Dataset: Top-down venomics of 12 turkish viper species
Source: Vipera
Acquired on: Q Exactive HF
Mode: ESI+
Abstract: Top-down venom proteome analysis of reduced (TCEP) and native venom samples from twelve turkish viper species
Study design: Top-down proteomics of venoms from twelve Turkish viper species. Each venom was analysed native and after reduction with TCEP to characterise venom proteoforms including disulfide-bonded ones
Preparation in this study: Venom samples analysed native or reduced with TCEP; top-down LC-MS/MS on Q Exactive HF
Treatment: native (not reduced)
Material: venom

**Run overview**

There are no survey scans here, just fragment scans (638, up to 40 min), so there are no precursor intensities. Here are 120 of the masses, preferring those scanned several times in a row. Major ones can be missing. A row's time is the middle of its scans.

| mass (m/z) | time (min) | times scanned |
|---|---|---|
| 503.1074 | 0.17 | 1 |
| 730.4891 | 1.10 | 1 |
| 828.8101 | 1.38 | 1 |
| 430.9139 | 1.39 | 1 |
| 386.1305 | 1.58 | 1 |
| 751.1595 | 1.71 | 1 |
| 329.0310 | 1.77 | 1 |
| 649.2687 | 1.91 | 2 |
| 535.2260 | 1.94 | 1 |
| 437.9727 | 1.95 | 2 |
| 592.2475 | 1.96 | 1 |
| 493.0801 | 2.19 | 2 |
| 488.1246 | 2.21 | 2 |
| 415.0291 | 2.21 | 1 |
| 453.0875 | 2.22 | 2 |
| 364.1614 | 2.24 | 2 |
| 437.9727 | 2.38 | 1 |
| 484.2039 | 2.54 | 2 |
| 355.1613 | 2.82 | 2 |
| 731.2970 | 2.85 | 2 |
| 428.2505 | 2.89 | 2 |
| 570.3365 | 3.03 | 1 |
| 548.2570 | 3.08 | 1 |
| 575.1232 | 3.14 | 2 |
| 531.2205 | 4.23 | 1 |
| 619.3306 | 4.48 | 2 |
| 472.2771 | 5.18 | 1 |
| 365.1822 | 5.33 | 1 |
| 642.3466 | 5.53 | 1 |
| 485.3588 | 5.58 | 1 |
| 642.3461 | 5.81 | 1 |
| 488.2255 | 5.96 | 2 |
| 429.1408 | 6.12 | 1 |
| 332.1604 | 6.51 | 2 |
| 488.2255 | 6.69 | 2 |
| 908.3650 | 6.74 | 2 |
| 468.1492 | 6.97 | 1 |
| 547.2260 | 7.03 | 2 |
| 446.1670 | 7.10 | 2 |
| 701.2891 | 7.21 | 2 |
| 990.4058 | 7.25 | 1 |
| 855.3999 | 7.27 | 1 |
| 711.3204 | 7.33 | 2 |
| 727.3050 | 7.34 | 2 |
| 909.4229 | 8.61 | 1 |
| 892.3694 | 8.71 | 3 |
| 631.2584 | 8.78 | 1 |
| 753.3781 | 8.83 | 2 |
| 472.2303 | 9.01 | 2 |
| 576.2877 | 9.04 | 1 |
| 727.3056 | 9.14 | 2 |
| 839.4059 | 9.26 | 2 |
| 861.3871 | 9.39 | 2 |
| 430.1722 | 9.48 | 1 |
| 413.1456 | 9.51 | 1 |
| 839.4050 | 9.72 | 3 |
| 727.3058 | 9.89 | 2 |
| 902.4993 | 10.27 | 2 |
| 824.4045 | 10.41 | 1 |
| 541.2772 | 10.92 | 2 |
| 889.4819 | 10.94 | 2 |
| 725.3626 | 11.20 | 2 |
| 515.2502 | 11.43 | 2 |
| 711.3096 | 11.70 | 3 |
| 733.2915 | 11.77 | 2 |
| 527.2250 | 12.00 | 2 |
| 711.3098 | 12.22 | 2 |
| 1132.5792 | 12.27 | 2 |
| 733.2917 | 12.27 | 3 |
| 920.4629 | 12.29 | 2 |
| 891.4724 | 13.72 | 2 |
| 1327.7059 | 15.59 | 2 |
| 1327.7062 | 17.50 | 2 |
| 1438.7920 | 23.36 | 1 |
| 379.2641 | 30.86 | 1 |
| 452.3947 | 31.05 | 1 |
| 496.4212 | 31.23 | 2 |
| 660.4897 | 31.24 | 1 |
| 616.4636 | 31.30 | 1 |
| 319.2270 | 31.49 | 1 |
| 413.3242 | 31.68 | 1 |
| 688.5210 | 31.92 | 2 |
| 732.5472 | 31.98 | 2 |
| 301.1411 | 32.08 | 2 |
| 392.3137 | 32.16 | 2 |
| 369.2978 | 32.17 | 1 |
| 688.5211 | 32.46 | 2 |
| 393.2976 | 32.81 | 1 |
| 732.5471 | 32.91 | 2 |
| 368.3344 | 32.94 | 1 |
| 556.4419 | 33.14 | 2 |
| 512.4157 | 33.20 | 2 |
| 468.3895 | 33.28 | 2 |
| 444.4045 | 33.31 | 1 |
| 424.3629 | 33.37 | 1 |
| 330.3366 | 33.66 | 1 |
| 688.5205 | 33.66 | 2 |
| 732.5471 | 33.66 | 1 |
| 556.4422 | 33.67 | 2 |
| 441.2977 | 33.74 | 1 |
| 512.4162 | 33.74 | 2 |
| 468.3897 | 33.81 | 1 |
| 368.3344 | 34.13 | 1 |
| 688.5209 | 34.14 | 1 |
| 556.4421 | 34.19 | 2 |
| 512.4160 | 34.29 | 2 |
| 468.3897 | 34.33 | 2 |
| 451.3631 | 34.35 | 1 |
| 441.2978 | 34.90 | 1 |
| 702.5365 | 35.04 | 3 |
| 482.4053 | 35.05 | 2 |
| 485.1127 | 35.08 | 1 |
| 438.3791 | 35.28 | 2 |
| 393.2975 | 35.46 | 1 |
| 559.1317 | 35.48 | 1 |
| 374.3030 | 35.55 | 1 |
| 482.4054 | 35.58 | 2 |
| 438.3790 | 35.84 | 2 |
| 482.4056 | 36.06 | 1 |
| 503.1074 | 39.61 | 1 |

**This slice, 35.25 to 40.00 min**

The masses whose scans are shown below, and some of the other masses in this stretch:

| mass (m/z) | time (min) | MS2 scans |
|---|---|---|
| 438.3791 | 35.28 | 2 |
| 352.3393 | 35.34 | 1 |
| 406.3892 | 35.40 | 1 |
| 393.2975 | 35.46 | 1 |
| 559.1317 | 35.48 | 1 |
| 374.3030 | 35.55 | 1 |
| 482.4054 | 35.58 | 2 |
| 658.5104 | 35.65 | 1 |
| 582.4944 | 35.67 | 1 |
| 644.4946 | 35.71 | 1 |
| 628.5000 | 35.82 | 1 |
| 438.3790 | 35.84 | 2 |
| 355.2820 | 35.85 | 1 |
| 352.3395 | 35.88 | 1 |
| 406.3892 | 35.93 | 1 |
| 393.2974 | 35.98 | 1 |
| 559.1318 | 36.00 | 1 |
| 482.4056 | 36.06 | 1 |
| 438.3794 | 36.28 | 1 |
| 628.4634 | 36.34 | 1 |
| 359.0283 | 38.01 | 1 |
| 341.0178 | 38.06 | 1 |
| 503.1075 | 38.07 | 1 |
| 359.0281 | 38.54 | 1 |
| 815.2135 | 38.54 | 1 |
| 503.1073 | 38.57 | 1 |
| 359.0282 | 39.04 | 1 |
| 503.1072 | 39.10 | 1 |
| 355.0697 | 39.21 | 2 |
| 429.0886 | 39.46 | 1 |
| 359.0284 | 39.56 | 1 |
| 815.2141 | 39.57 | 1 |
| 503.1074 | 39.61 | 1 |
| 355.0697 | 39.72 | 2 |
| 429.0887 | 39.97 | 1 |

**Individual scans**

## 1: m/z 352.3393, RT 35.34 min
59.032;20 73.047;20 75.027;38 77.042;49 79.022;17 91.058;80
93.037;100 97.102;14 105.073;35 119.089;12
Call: Low-mass fragments fit 97.102 C7H13+. No confident formula. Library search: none.

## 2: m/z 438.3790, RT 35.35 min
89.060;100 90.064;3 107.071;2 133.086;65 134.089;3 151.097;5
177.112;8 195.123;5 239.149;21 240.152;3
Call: Likely formula C23H48O6 ([M+NH4]+, ion C23H52NO6+). (p = 0.89). Class: Organooxygen compounds.
Peak formulas, by exact mass: 239.149 C10H23O6+; 195.123 C8H19O5+; 151.097 C6H15O4+
Chance of each structure for C23H48O6 [M+NH4]+: 2-[2-[2-[2-(2-tridecoxyethoxy)ethoxy]ethoxy]ethoxy]ethanol, CCCCCCCCCCCCCOCCOCCOCCOCCOCCO (20%); CCCCCCCCCCCC(C)OCCOCCOCCOCCOCCO (in silico) (11%); not listed (69%)

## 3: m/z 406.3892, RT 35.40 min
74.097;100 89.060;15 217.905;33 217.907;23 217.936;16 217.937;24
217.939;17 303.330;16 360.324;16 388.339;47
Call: Low-mass fragments fit 89.060 C4H9O2+, 74.097 C4H12N+. No confident formula. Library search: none.

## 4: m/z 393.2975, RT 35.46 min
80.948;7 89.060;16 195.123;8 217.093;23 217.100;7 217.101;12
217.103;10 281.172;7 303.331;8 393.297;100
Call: Composition C22H42NaO4+; not identified further. This scan alone may not settle the call.

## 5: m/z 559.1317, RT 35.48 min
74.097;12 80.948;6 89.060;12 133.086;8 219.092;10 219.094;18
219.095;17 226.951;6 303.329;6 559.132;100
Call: Low-mass fragments fit 133.086 C6H13O3+, 89.060 C4H9O2+, 74.097 C4H12N+. No confident formula. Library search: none.

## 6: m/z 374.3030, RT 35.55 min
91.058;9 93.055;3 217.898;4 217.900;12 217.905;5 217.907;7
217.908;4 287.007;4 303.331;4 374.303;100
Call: Low-mass fragments fit 93.055 C3H9O3+. No confident formula. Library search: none.

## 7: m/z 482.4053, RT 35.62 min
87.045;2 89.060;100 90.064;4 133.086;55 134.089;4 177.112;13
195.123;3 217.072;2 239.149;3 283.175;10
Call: Likely formula C25H52O7 ([M+NH4]+, ion C25H56NO7+). (p = 0.88). Class: Organooxygen compounds.
Peak formulas, by exact mass: 283.175 C12H27O7+
Chance of each structure for C25H52O7 [M+NH4]+: CCCCCCCCCCCCCOCCOCCOCCOCCOCCOCCO (27%); CCCCCCCCCCCC(C)OCCOCCOCCOCCOCCOCCO (in silico) (8%); not listed (65%)

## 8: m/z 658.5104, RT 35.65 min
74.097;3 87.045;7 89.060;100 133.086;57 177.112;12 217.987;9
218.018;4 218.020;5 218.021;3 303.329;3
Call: Likely formula C33H68O11 ([M+NH4]+, ion C33H72NO11+). (p = 0.77). Class: Organooxygen compounds.
Peak formulas, by exact mass: 177.112 C8H17O4+; 133.086 C6H13O3+; 89.060 C4H9O2+; 87.045 C4H7O2+
Chance of each structure for C33H68O11 [M+NH4]+: C13-Alcohol-10-ethoxylate, CCCCCCCCCCCCCOCCOCCOCCOCCOCCOCCOCCOCCOCCOCCO (23%); CCCCCCCCCCCC(C)OCCOCCOCCOCCOCCOCCOCCOCCOCCOCCO (20%); CC(C)CCCCCCCCCCOCCOCCOCCOCCOCCOCCOCCOCCOCCOCCO (5%); not listed (52%)

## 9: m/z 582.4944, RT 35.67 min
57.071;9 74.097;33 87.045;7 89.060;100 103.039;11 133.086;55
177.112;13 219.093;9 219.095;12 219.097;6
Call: Best ion formula, uncertain: C31H68NO8+. (p = 0.77).
Peak formulas, by exact mass: 103.039 C4H7O3+; 87.045 C4H7O2+; 57.071 C4H9+

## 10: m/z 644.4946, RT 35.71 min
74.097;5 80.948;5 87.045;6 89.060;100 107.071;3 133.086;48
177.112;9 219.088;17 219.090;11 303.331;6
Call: Tentatively CCCCCCCCCCCCOCCOCCOCCOCCOCCOCCOCCOCCOCCOCCO or a related isomer (C32H66O11, [M+NH4]+). (p = 0.51). Class: Organooxygen compounds.
Peak formulas, by exact mass: 219.090 C12H13NO3+•; 177.112 C8H17O4+; 133.086 C6H13O3+; 89.060 C4H9O2+; 87.045 C4H7O2+
Chance of each structure for C32H66O11 [M+NH4]+: CCCCCCCCCCCCOCCOCCOCCOCCOCCOCCOCCOCCOCCOCCO (36%); not listed (64%)

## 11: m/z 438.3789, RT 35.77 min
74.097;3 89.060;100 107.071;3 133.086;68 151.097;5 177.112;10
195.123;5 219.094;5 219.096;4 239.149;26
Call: Likely formula C23H48O6 ([M+NH4]+, ion C23H52NO6+). (p = 0.88).
Peak formulas, by exact mass: 239.149 C10H23O6+; 195.123 C8H19O5+; 151.097 C6H15O4+
Chance of each structure for C23H48O6 [M+NH4]+: 2-[2-[2-[2-(2-tridecoxyethoxy)ethoxy]ethoxy]ethoxy]ethanol, CCCCCCCCCCCCCOCCOCCOCCOCCOCCO (20%); CCCCCCCCCCCC(C)OCCOCCOCCOCCOCCO (in silico) (11%); not listed (69%)

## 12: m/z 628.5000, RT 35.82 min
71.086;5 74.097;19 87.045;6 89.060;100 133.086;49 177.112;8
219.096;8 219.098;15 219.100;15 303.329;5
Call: Tentatively CCCCCCCCCCCCCCOCCOCCOCCOCCOCCOCCOCCOCCOCCO or a related isomer (C32H66O10, [M+NH4]+). (p = 0.51). Class: Organooxygen compounds.
Peak formulas, by exact mass: 177.112 C8H17O4+; 133.086 C6H13O3+; 89.060 C4H9O2+; 87.045 C4H7O2+; 71.086 C5H11+
Chance of each structure for C32H66O10 [M+NH4]+: CCCCCCCCCCCCCCOCCOCCOCCOCCOCCOCCOCCOCCOCCO (31%); not listed (69%)

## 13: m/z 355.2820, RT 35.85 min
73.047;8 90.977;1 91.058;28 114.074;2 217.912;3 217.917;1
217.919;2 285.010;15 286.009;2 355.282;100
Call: Likely siloxane background ion. (p = 0.95)

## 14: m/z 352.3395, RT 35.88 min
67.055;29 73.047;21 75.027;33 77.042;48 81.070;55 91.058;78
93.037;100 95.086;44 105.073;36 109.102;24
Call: Low-mass fragments fit 109.102 C8H13+, 95.086 C7H11+, 81.070 C6H9+, 67.055 C5H7+. No confident formula. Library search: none.

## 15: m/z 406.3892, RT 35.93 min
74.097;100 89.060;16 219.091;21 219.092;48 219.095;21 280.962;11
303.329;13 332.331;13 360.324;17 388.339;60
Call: Low-mass fragments fit 89.060 C4H9O2+, 74.097 C4H12N+. No confident formula. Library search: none.

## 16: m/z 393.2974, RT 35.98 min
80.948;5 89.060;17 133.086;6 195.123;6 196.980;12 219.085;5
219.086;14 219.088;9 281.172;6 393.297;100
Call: Composition C22H42NaO4+; not identified further. This scan alone may not settle the call.

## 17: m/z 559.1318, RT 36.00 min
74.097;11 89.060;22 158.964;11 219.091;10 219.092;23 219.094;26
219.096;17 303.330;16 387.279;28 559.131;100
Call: Low-mass fragments fit 89.060 C4H9O2+, 74.097 C4H12N+. No confident formula. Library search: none.

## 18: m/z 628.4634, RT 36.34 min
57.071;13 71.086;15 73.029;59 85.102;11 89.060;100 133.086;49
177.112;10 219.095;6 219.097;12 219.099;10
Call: Likely formula C31H62O11 ([M+NH4]+, ion C31H66NO11+). (p = 0.94).
Peak formulas, by exact mass: 177.112 C8H17O4+; 133.086 C6H13O3+; 89.060 C4H9O2+; 85.102 C6H13+; 73.029 C3H5O2+; 71.086 C5H11+; 57.071 C4H9+

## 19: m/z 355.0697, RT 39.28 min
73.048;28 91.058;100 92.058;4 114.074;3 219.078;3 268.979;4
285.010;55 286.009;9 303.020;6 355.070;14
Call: Likely siloxane background ion. (p = 0.95)

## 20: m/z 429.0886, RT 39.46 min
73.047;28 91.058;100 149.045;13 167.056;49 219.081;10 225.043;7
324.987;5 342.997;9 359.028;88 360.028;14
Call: Likely siloxane background ion. (p = 0.95)

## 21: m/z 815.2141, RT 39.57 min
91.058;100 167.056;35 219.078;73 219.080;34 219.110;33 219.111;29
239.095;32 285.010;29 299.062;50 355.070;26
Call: Likely siloxane background ion. This scan alone may not settle the call. (p = 0.93)

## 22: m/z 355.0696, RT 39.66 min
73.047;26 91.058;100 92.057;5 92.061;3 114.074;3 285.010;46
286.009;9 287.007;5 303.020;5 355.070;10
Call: Likely siloxane background ion. (p = 0.95)

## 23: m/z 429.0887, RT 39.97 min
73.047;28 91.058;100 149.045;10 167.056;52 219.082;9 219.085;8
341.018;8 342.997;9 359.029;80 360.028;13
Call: Likely siloxane background ion. (p = 0.95)

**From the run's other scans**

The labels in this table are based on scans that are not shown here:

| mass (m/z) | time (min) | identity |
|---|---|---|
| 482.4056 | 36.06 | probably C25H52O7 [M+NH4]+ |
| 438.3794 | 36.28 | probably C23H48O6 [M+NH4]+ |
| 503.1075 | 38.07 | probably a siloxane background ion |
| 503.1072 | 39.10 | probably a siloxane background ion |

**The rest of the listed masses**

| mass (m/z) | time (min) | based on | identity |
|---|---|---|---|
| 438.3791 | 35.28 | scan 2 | probably C23H48O6 [M+NH4]+ |
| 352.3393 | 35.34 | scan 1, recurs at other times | no label (perhaps background, or a peak's tail) |
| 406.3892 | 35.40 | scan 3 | no label |
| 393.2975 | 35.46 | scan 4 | probably C22H42NaO4+ |
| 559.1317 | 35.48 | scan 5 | no label |
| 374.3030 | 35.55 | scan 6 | no label |
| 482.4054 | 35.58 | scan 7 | probably C25H52O7 [M+NH4]+ |
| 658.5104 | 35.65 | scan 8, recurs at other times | probably C33H68O11 [M+NH4]+ (perhaps background, or a peak's tail) |
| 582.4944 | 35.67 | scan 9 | tentatively C31H68NO8+ |
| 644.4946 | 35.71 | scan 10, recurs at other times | tentatively CCCCCCCCCCCCOCCOCCOCCOCCOCCOCCOCCOCCOCCOCCO or an isomer, C32H66O11 [M+NH4]+, usually a lab contaminant (perhaps background, or a peak's tail) |
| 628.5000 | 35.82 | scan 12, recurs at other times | tentatively CCCCCCCCCCCCCCOCCOCCOCCOCCOCCOCCOCCOCCOCCO or an isomer, C32H66O10 [M+NH4]+, usually a lab contaminant (perhaps background, or a peak's tail) |
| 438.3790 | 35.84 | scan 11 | probably C23H48O6 [M+NH4]+ |
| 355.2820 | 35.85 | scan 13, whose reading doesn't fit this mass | no label |
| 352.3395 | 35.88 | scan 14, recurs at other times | no label (perhaps background, or a peak's tail) |
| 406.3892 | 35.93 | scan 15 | no label |
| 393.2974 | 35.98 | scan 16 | probably C22H42NaO4+ |
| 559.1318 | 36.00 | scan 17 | no label |
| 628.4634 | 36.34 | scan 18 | probably C31H62O11 [M+NH4]+ |
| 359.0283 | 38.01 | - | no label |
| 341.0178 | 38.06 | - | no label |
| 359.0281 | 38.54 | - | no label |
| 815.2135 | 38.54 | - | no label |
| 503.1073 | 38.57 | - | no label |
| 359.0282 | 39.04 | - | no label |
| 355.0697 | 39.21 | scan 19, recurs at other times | probably a siloxane background ion (perhaps background, or a peak's tail) |
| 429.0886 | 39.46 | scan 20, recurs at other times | probably a siloxane background ion (perhaps background, or a peak's tail) |
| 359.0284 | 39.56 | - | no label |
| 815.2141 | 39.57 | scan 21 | probably a siloxane background ion |
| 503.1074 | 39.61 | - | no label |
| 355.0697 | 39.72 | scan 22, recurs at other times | probably a siloxane background ion (perhaps background, or a peak's tail) |
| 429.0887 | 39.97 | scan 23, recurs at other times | probably a siloxane background ion (perhaps background, or a peak's tail) |